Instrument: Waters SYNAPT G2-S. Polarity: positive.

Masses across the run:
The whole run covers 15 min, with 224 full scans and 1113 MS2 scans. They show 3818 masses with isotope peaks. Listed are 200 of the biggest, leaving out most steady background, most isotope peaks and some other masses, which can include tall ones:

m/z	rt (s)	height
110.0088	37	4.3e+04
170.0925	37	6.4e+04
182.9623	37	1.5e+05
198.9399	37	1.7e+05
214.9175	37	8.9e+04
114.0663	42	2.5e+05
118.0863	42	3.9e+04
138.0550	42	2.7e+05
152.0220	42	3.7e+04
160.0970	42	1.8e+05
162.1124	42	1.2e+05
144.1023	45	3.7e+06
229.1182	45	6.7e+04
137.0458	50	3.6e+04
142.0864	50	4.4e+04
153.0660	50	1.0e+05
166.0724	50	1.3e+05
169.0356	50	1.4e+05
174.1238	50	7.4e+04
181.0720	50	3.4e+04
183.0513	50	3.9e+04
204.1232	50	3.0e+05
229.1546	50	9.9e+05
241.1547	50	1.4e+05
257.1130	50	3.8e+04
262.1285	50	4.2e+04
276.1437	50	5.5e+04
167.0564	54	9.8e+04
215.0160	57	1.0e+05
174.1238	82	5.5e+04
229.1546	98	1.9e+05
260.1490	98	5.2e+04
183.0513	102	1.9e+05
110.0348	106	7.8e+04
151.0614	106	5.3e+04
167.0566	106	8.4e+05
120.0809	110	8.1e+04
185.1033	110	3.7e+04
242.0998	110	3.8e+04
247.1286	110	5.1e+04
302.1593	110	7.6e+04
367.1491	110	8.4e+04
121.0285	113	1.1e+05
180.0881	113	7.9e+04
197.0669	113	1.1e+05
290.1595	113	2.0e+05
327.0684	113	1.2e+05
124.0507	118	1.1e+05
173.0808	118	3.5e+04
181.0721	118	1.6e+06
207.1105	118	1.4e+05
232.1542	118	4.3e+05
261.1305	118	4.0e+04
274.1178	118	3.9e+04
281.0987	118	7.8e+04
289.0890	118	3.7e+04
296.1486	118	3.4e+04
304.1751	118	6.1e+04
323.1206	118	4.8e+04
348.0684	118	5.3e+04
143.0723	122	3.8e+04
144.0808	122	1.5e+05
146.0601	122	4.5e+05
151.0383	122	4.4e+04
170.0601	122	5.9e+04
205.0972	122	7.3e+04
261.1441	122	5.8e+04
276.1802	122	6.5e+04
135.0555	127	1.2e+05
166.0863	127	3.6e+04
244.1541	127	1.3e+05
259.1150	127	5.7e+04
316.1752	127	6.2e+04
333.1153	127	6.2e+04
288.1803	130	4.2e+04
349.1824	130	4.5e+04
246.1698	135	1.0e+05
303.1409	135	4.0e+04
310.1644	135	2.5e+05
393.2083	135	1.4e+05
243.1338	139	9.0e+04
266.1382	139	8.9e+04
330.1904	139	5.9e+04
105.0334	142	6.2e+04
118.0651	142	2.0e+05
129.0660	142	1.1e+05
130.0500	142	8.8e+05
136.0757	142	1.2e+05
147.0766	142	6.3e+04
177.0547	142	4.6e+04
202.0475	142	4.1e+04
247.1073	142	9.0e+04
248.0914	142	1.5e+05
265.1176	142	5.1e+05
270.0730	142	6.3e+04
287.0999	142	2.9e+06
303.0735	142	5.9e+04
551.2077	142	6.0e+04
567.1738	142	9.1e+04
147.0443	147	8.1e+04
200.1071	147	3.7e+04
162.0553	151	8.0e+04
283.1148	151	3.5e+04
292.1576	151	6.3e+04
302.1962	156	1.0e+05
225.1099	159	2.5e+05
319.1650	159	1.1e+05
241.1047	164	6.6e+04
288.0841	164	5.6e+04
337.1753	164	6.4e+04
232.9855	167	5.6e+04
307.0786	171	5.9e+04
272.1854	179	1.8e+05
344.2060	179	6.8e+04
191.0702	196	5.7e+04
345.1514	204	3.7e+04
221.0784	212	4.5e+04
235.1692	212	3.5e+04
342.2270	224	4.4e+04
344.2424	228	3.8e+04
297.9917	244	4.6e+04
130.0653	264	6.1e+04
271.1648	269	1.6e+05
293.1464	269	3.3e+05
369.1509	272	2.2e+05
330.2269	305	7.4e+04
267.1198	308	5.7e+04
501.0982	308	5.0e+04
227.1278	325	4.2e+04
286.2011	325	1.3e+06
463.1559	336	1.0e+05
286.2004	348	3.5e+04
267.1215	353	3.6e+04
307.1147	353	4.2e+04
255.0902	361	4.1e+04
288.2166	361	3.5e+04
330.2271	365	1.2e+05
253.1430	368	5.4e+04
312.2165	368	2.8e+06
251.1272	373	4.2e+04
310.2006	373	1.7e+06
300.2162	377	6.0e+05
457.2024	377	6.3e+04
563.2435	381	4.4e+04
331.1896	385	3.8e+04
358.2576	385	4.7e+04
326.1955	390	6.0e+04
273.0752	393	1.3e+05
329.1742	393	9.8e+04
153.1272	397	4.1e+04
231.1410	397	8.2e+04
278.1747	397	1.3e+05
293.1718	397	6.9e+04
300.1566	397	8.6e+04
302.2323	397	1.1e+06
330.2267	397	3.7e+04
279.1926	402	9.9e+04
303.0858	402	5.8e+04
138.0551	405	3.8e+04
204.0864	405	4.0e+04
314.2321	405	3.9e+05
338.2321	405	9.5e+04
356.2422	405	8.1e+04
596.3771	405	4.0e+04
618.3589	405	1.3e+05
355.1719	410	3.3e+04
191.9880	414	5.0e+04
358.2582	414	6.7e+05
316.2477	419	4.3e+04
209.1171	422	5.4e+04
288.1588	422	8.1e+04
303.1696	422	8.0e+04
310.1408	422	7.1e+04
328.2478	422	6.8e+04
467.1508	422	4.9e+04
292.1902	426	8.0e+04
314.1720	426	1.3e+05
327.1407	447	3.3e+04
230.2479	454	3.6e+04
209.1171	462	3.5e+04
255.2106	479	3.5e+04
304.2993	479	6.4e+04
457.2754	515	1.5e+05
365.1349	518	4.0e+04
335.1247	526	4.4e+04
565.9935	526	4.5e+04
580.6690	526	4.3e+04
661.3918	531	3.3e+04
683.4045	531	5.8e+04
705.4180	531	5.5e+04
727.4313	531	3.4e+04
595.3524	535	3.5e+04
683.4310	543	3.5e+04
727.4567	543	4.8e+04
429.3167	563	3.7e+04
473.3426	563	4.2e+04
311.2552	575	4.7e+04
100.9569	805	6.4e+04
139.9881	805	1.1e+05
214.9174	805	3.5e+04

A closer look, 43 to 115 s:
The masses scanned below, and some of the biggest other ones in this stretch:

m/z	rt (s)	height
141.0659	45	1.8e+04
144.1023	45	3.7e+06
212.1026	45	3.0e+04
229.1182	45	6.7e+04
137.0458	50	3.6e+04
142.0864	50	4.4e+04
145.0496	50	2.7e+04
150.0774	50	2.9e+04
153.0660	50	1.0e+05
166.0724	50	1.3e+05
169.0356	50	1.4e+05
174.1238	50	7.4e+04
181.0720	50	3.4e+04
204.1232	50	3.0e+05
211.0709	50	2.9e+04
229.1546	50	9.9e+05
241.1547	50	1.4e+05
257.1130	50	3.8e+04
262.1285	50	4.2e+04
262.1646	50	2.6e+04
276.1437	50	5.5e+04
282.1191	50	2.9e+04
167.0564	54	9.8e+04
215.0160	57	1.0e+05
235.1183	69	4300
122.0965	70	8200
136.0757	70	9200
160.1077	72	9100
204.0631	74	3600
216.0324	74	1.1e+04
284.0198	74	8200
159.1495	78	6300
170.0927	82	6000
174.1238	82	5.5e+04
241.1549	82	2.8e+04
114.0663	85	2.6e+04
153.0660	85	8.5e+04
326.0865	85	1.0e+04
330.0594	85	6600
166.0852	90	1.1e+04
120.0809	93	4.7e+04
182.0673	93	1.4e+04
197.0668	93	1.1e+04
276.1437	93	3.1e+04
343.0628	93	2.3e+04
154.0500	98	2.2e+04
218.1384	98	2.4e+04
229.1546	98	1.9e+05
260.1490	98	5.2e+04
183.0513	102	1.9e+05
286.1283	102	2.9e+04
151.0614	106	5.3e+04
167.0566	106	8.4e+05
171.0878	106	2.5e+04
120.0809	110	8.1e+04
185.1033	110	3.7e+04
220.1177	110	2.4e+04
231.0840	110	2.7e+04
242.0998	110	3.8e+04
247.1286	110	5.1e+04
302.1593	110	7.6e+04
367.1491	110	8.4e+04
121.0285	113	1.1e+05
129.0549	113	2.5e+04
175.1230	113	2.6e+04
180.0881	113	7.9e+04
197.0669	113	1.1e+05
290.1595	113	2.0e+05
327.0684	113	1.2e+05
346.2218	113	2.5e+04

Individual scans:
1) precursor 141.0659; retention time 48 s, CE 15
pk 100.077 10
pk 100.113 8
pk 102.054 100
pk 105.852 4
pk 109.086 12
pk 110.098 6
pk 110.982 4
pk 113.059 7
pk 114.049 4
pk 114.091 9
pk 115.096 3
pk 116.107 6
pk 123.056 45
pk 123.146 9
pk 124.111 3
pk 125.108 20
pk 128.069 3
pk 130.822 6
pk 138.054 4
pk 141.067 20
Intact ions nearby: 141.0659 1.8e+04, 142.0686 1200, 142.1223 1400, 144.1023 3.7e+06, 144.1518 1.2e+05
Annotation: The ion is C6H9N2O2+.
Annotated peaks: 102.054: C4H8NO2+ loss of C2HN | 123.056: C6H7N2O+ loss of H2O | 141.067: C6H9N2O2+ precursor

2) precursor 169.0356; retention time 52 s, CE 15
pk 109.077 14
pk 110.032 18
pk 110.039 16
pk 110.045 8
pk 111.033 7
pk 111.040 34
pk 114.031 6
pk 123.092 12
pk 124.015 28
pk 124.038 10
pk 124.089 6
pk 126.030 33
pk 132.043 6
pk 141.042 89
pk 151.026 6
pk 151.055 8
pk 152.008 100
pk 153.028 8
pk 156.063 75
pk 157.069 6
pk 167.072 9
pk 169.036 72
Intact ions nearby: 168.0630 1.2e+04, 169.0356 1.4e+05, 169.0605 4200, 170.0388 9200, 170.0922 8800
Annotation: Ion C5H5N4O3+, likely [M+H]+ of C5H4N4O3; structure open.
Annotated peaks: 114.031: C3H4N3O2+ loss of C2HNO | 124.015: C4H2N3O2+ loss of CH3NO | 126.030: C4H4N3O2+ loss of HNCO | 141.042: C4H5N4O2+ loss of CO | 151.026: C5H3N4O2+ loss of H2O | 169.036: C5H5N4O3+ precursor
Structure candidates for C5H4N4O3 [M+H]+, most likely first: 41% Uric acid, O=c1[nH]c(=O)c2[nH]c(O)nc2[nH]1 | 9% 2,4-dihydro-1H-pyrazolo[4,3-d]pyrimidine-3,5,7-trione, O=c1[nH]c(=O)c2[nH][nH]c(=O)c2[nH]1 | 50% other

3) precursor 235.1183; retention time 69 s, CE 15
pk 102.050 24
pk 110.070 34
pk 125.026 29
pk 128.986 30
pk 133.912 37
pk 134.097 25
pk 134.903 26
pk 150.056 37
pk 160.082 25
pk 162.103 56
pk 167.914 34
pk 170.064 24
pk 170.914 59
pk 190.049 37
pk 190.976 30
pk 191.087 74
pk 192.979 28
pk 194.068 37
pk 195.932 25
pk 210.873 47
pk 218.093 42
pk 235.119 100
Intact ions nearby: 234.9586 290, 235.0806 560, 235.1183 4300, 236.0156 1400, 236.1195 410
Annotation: The ion is C11H15N4O2+. A better scan would help confirm this. Much of the strong signal is not assigned to this ion.

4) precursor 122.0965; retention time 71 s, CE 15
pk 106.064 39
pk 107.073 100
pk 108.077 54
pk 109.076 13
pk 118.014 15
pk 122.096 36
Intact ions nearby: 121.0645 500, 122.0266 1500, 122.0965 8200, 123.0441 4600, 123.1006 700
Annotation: Ion C8H12N+, likely [M+H]+ of C8H11N; structure open.
Annotated peaks: 106.064: C7H8N+ loss of CH4 | 122.096: C8H12N+ precursor
Structure candidates for C8H11N [M+H]+, most likely first: 37% N,N-Dimethylaniline, CN(C)c1ccccc1 | 63% other

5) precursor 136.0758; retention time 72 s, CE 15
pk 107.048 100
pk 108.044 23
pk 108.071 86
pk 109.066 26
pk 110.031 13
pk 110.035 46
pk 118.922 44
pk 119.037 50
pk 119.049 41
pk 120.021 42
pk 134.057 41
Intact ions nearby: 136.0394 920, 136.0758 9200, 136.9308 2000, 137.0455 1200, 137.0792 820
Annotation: The ion is C8H10NO+.

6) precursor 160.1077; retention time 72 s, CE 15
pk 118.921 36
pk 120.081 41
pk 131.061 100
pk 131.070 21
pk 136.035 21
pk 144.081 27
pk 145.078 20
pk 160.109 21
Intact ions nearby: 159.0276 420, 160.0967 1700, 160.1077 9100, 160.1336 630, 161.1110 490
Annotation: Best ion formula, uncertain: C6H14N3O2+. A better scan would help confirm this. Much of the strong signal is not assigned to this ion.

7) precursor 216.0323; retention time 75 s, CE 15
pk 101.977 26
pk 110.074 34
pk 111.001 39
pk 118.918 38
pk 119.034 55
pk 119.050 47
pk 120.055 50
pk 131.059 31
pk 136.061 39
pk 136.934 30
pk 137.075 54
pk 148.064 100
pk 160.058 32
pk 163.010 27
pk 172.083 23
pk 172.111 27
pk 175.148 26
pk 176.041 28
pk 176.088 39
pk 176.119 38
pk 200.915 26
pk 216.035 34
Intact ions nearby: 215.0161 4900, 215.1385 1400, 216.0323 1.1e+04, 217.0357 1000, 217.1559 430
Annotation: Best ion formula, uncertain: C8H10NO4S+. A better scan would help confirm this. Much of the strong signal is not assigned to this ion.

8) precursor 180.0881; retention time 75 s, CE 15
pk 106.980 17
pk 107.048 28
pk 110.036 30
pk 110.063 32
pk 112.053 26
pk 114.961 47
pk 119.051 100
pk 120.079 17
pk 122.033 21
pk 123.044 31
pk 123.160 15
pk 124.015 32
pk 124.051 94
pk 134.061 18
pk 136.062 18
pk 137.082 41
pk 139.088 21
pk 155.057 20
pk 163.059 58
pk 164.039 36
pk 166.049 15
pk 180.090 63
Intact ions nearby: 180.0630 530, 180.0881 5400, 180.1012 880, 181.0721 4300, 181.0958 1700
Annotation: Best ion formula, uncertain: C7H10N5O+. A better scan would help confirm this. Much of the strong signal is not assigned to this ion.

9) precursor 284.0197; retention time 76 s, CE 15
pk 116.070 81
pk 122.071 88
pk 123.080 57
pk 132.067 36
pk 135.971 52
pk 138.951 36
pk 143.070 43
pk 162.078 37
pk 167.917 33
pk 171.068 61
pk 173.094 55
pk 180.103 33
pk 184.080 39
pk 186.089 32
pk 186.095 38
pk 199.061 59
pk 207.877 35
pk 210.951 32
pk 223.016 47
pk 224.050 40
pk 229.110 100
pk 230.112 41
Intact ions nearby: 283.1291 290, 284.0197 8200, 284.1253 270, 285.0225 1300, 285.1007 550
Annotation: Best ion formula, uncertain: C9H11NNaO6S+. Another ion of the same compound would help confirm this. Much of the strong signal is not assigned to this ion.

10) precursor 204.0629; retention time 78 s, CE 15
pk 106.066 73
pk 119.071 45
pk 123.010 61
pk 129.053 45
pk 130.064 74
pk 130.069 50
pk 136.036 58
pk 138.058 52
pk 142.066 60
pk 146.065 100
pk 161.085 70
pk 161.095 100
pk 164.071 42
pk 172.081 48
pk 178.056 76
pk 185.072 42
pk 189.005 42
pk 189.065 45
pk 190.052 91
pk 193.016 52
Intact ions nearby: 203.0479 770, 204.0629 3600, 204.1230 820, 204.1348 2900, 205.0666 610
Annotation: Best ion formula, uncertain: C9H11NNaO3+. Another ion of the same compound would help confirm this. Much of the strong signal is not assigned to this ion. The spectrum may be mixed.

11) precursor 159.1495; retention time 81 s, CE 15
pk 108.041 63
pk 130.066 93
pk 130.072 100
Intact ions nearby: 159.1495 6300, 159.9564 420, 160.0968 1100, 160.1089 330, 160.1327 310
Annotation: Best ion formula, uncertain: C8H19N2O+. Much of the strong signal is not assigned to this ion.

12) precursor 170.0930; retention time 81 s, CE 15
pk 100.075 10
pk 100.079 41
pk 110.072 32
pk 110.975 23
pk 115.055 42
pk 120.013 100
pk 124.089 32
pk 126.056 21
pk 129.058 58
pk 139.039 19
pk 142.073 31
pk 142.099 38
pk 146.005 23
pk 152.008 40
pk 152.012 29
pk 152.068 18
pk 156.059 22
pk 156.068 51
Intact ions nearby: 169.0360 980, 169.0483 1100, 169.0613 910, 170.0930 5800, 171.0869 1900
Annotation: The ion is C7H12N3O2+. A better scan would help confirm this. Much of the strong signal is not assigned to this ion.

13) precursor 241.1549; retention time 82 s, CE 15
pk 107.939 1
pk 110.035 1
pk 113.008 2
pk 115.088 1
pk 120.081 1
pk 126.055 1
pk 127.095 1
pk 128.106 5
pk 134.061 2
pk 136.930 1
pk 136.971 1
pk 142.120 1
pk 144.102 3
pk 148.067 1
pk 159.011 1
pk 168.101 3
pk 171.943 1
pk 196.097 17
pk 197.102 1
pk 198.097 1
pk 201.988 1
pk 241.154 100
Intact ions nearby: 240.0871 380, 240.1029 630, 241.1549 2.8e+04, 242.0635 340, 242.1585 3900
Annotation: Best ion formula, uncertain: C12H21N2O3+. A better scan would help confirm this.
Annotated peaks: 115.088: C5H11N2O+ | 120.081: C8H10N+ | 126.055: C6H8NO2+ | 144.102: C7H14NO2+ loss of C5H7NO | 168.101: C9H14NO2+ loss of C3H7NO | 196.097: C10H14NO3+ loss of C2H7N | 241.154: C12H21N2O3+ precursor

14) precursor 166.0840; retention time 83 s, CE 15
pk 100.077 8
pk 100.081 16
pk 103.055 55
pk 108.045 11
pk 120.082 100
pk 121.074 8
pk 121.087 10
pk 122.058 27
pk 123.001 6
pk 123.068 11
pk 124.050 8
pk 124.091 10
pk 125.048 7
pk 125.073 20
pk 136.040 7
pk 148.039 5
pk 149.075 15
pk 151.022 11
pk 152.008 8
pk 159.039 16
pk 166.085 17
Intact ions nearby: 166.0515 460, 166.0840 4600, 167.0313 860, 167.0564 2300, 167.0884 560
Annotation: Best ion formula, uncertain: C7H13NNaO2+. Another ion of the same compound would help confirm this.

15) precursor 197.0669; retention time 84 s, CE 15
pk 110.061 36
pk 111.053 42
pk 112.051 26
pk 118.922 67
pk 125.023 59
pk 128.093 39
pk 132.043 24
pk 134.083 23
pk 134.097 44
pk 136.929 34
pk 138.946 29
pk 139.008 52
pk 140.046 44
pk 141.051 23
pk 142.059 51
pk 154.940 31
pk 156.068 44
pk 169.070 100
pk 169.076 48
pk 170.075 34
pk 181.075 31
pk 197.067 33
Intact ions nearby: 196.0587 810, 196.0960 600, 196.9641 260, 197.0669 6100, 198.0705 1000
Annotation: The ion is C7H9N4O3+. A better scan would help confirm this. Much of the strong signal is not assigned to this ion.

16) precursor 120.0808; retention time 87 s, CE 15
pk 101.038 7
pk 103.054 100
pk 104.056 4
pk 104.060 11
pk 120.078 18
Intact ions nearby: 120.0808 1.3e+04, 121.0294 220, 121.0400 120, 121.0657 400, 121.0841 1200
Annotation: The ion is C8H10N+. A better scan would help confirm this.
Annotated peaks: 103.054: C8H7+ loss of NH3

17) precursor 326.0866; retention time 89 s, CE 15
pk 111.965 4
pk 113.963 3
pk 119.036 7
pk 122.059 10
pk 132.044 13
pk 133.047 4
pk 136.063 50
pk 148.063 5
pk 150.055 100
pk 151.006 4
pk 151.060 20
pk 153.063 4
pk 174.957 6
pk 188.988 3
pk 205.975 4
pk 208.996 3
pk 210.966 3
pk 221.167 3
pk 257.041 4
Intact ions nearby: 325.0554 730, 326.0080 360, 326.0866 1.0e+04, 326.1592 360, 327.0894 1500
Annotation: Best ion formula, uncertain: C14H16NO8+. A better scan would help confirm this.
Annotated peaks: 122.059: C7H8NO+ | 132.044: C8H6NO+ | 150.055: C8H8NO2+

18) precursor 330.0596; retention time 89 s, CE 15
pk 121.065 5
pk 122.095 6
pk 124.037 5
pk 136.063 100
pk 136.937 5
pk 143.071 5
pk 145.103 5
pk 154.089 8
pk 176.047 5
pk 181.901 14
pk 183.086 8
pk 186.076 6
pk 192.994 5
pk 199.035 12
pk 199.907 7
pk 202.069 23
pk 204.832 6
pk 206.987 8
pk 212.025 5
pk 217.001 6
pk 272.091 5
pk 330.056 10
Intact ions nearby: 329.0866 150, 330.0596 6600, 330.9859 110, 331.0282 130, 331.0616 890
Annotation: Best ion formula, uncertain: C10H13N5O6P+.
Annotated peaks: 143.071: C7H11O3+ | 176.047: C6H11NO3P+ | 217.001: C6H6N2O5P+

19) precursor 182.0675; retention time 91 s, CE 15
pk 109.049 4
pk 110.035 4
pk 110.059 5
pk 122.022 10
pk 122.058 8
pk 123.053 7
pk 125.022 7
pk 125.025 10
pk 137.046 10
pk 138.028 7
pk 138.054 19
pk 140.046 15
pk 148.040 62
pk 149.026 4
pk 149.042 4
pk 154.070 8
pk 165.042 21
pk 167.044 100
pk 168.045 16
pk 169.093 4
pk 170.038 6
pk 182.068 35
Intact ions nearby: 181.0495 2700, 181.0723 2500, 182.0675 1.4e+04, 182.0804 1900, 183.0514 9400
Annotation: Ion C6H8N5O2+, likely [M+H]+ of C6H7N5O2; structure open.
Annotated peaks: 110.035: C4H4N3O+ loss of C2H4N2O | 137.046: C5H5N4O+ loss of CH3NO | 140.046: C5H6N3O2+ loss of CH2N2 | 165.042: C6H5N4O2+ loss of NH3 | 182.068: C6H8N5O2+ precursor

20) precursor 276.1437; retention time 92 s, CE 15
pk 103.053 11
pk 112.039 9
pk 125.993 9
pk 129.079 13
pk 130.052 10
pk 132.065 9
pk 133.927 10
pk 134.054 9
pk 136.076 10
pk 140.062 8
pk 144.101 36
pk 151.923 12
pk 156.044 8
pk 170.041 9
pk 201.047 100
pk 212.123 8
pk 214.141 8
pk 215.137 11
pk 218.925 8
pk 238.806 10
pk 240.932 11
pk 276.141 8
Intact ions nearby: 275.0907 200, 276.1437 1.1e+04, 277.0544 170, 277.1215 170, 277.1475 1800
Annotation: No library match. No confident formula. Neutral losses: C5H8O4 to 144.101. Small ions: 132.065 C5H10NO3+, 112.039 C5H6NO2+.

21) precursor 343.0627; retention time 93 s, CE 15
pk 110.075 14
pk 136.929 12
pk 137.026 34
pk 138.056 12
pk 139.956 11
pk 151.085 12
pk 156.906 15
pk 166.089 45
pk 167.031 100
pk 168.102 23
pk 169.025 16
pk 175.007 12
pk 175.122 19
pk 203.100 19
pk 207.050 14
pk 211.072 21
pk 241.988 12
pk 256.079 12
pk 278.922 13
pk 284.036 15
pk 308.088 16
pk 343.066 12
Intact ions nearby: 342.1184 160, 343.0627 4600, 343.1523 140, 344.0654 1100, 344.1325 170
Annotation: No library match. No confident formula. Neutral losses: C6H8O6 to 167.031. Small ions: 138.056 C7H8NO2+.

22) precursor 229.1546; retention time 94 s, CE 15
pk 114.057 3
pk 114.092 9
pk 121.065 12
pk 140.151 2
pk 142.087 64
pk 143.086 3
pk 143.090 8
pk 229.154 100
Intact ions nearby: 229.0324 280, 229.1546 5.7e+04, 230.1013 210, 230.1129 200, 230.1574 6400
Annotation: Best ion formula, uncertain: C11H21N2O3+.
Annotated peaks: 114.092: C6H12NO+ | 121.065: C8H9O+ | 142.087: C7H12NO2+ loss of C4H9NO | 229.154: C11H21N2O3+ precursor

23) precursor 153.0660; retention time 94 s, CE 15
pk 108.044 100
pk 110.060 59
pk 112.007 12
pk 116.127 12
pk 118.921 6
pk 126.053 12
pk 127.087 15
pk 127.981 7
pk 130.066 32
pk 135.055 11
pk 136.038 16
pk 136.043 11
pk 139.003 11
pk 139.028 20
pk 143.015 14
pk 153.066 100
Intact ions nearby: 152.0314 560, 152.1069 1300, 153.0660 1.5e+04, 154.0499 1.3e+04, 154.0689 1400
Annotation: Ion C7H9N2O2+, likely [M+H]+ of C7H8N2O2; structure open.
Annotated peaks: 108.044: C6H6NO+ loss of CH3NO | 110.060: C6H8NO+ loss of HNCO | 135.055: C7H7N2O+ loss of H2O | 136.038: C7H6NO2+ loss of NH3 | 153.066: C7H9N2O2+ precursor
Structure candidates for C7H8N2O2 [M+H]+, most likely first: 21% N1-Methyl-2-pyridone-5-carboxamide, Cn1cc(C(N)=O)ccc1=O | 4% (6-oxocyclohexa-1,3-dien-1-yl)urea, NC(=O)NC1=CC=CCC1=O | 75% other

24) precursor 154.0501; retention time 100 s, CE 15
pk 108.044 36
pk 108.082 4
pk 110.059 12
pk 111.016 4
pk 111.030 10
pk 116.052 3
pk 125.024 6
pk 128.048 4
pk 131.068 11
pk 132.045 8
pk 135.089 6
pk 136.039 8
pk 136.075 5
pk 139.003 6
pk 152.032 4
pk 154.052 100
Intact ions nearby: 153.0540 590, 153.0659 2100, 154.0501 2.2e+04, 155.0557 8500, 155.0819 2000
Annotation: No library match. No confident formula. Neutral losses: H2O to 136.039, CO2 to 110.059, CH2O2 to 108.044. Small ions: 125.024 C6H5O3+.

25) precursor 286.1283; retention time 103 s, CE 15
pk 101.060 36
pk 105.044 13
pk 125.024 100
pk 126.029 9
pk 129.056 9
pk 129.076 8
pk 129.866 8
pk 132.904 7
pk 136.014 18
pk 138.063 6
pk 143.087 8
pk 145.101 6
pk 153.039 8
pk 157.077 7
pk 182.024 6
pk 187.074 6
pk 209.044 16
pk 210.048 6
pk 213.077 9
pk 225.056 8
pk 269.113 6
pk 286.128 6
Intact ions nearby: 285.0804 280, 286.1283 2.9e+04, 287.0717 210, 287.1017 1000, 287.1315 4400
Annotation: Best ion formula, uncertain: C13H20NO6+. A better scan would help confirm this.
Annotated peaks: 101.060: C5H9O2+ | 125.024: C6H5O3+ | 129.056: C6H9O3+ | 145.101: C11H13+ | 153.039: C4H9O6+ | 187.074: C12H11O2+ | 209.044: C10H9O5+ | 213.077: C10H13O5+ loss of C3H7NO | 286.128: C13H20NO6+ precursor

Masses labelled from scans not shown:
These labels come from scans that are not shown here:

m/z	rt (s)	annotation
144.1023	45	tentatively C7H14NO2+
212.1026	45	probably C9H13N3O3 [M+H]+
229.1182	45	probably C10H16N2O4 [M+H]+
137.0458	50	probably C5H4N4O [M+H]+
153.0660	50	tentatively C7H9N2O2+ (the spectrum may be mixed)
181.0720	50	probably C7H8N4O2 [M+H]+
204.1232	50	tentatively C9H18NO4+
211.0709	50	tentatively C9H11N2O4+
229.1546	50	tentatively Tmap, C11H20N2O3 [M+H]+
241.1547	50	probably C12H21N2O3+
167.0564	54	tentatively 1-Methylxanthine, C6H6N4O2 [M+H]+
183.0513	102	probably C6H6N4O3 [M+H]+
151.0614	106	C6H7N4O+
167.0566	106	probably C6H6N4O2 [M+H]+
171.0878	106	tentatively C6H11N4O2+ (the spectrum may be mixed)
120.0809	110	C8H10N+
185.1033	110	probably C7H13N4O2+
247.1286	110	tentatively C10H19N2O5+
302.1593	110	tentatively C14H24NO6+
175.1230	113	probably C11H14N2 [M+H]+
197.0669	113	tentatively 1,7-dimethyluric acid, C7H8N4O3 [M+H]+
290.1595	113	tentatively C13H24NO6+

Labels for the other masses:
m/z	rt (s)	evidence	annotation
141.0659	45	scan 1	C6H9N2O2+
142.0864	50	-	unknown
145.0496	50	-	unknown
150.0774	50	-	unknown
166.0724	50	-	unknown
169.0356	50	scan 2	probably C5H4N4O3 [M+H]+
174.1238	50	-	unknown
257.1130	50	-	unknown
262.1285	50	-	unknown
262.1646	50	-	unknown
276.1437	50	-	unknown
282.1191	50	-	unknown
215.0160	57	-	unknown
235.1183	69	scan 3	probably C11H15N4O2+ (the spectrum may be mixed)
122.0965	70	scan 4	probably C8H11N [M+H]+
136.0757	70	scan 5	probably C8H10NO+
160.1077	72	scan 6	tentatively C6H14N3O2+ (the spectrum may be mixed)
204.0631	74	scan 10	tentatively C9H11NNaO3+ (the spectrum may be mixed)
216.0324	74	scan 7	tentatively C8H10NO4S+ (the spectrum may be mixed)
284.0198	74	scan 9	tentatively C9H11NNaO6S+ (the spectrum may be mixed)
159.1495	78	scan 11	tentatively C8H19N2O+ (the spectrum may be mixed)
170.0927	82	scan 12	probably C7H12N3O2+ (the spectrum may be mixed)
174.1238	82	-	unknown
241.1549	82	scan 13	tentatively C12H21N2O3+
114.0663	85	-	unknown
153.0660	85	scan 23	probably C7H8N2O2 [M+H]+
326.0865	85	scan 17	tentatively C14H16NO8+
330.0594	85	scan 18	tentatively C10H13N5O6P+
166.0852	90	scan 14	tentatively C7H13NNaO2+
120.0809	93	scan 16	probably C8H10N+
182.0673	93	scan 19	probably C6H7N5O2 [M+H]+
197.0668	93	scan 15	probably C7H9N4O3+ (the spectrum may be mixed)
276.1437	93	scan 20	unknown
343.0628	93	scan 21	unknown
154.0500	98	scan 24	unknown
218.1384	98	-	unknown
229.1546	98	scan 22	tentatively C11H21N2O3+
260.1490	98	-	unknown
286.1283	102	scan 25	tentatively C13H20NO6+
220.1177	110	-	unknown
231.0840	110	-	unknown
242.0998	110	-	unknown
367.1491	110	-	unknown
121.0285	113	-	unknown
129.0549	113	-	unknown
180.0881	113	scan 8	tentatively C7H10N5O+ (the spectrum may be mixed)
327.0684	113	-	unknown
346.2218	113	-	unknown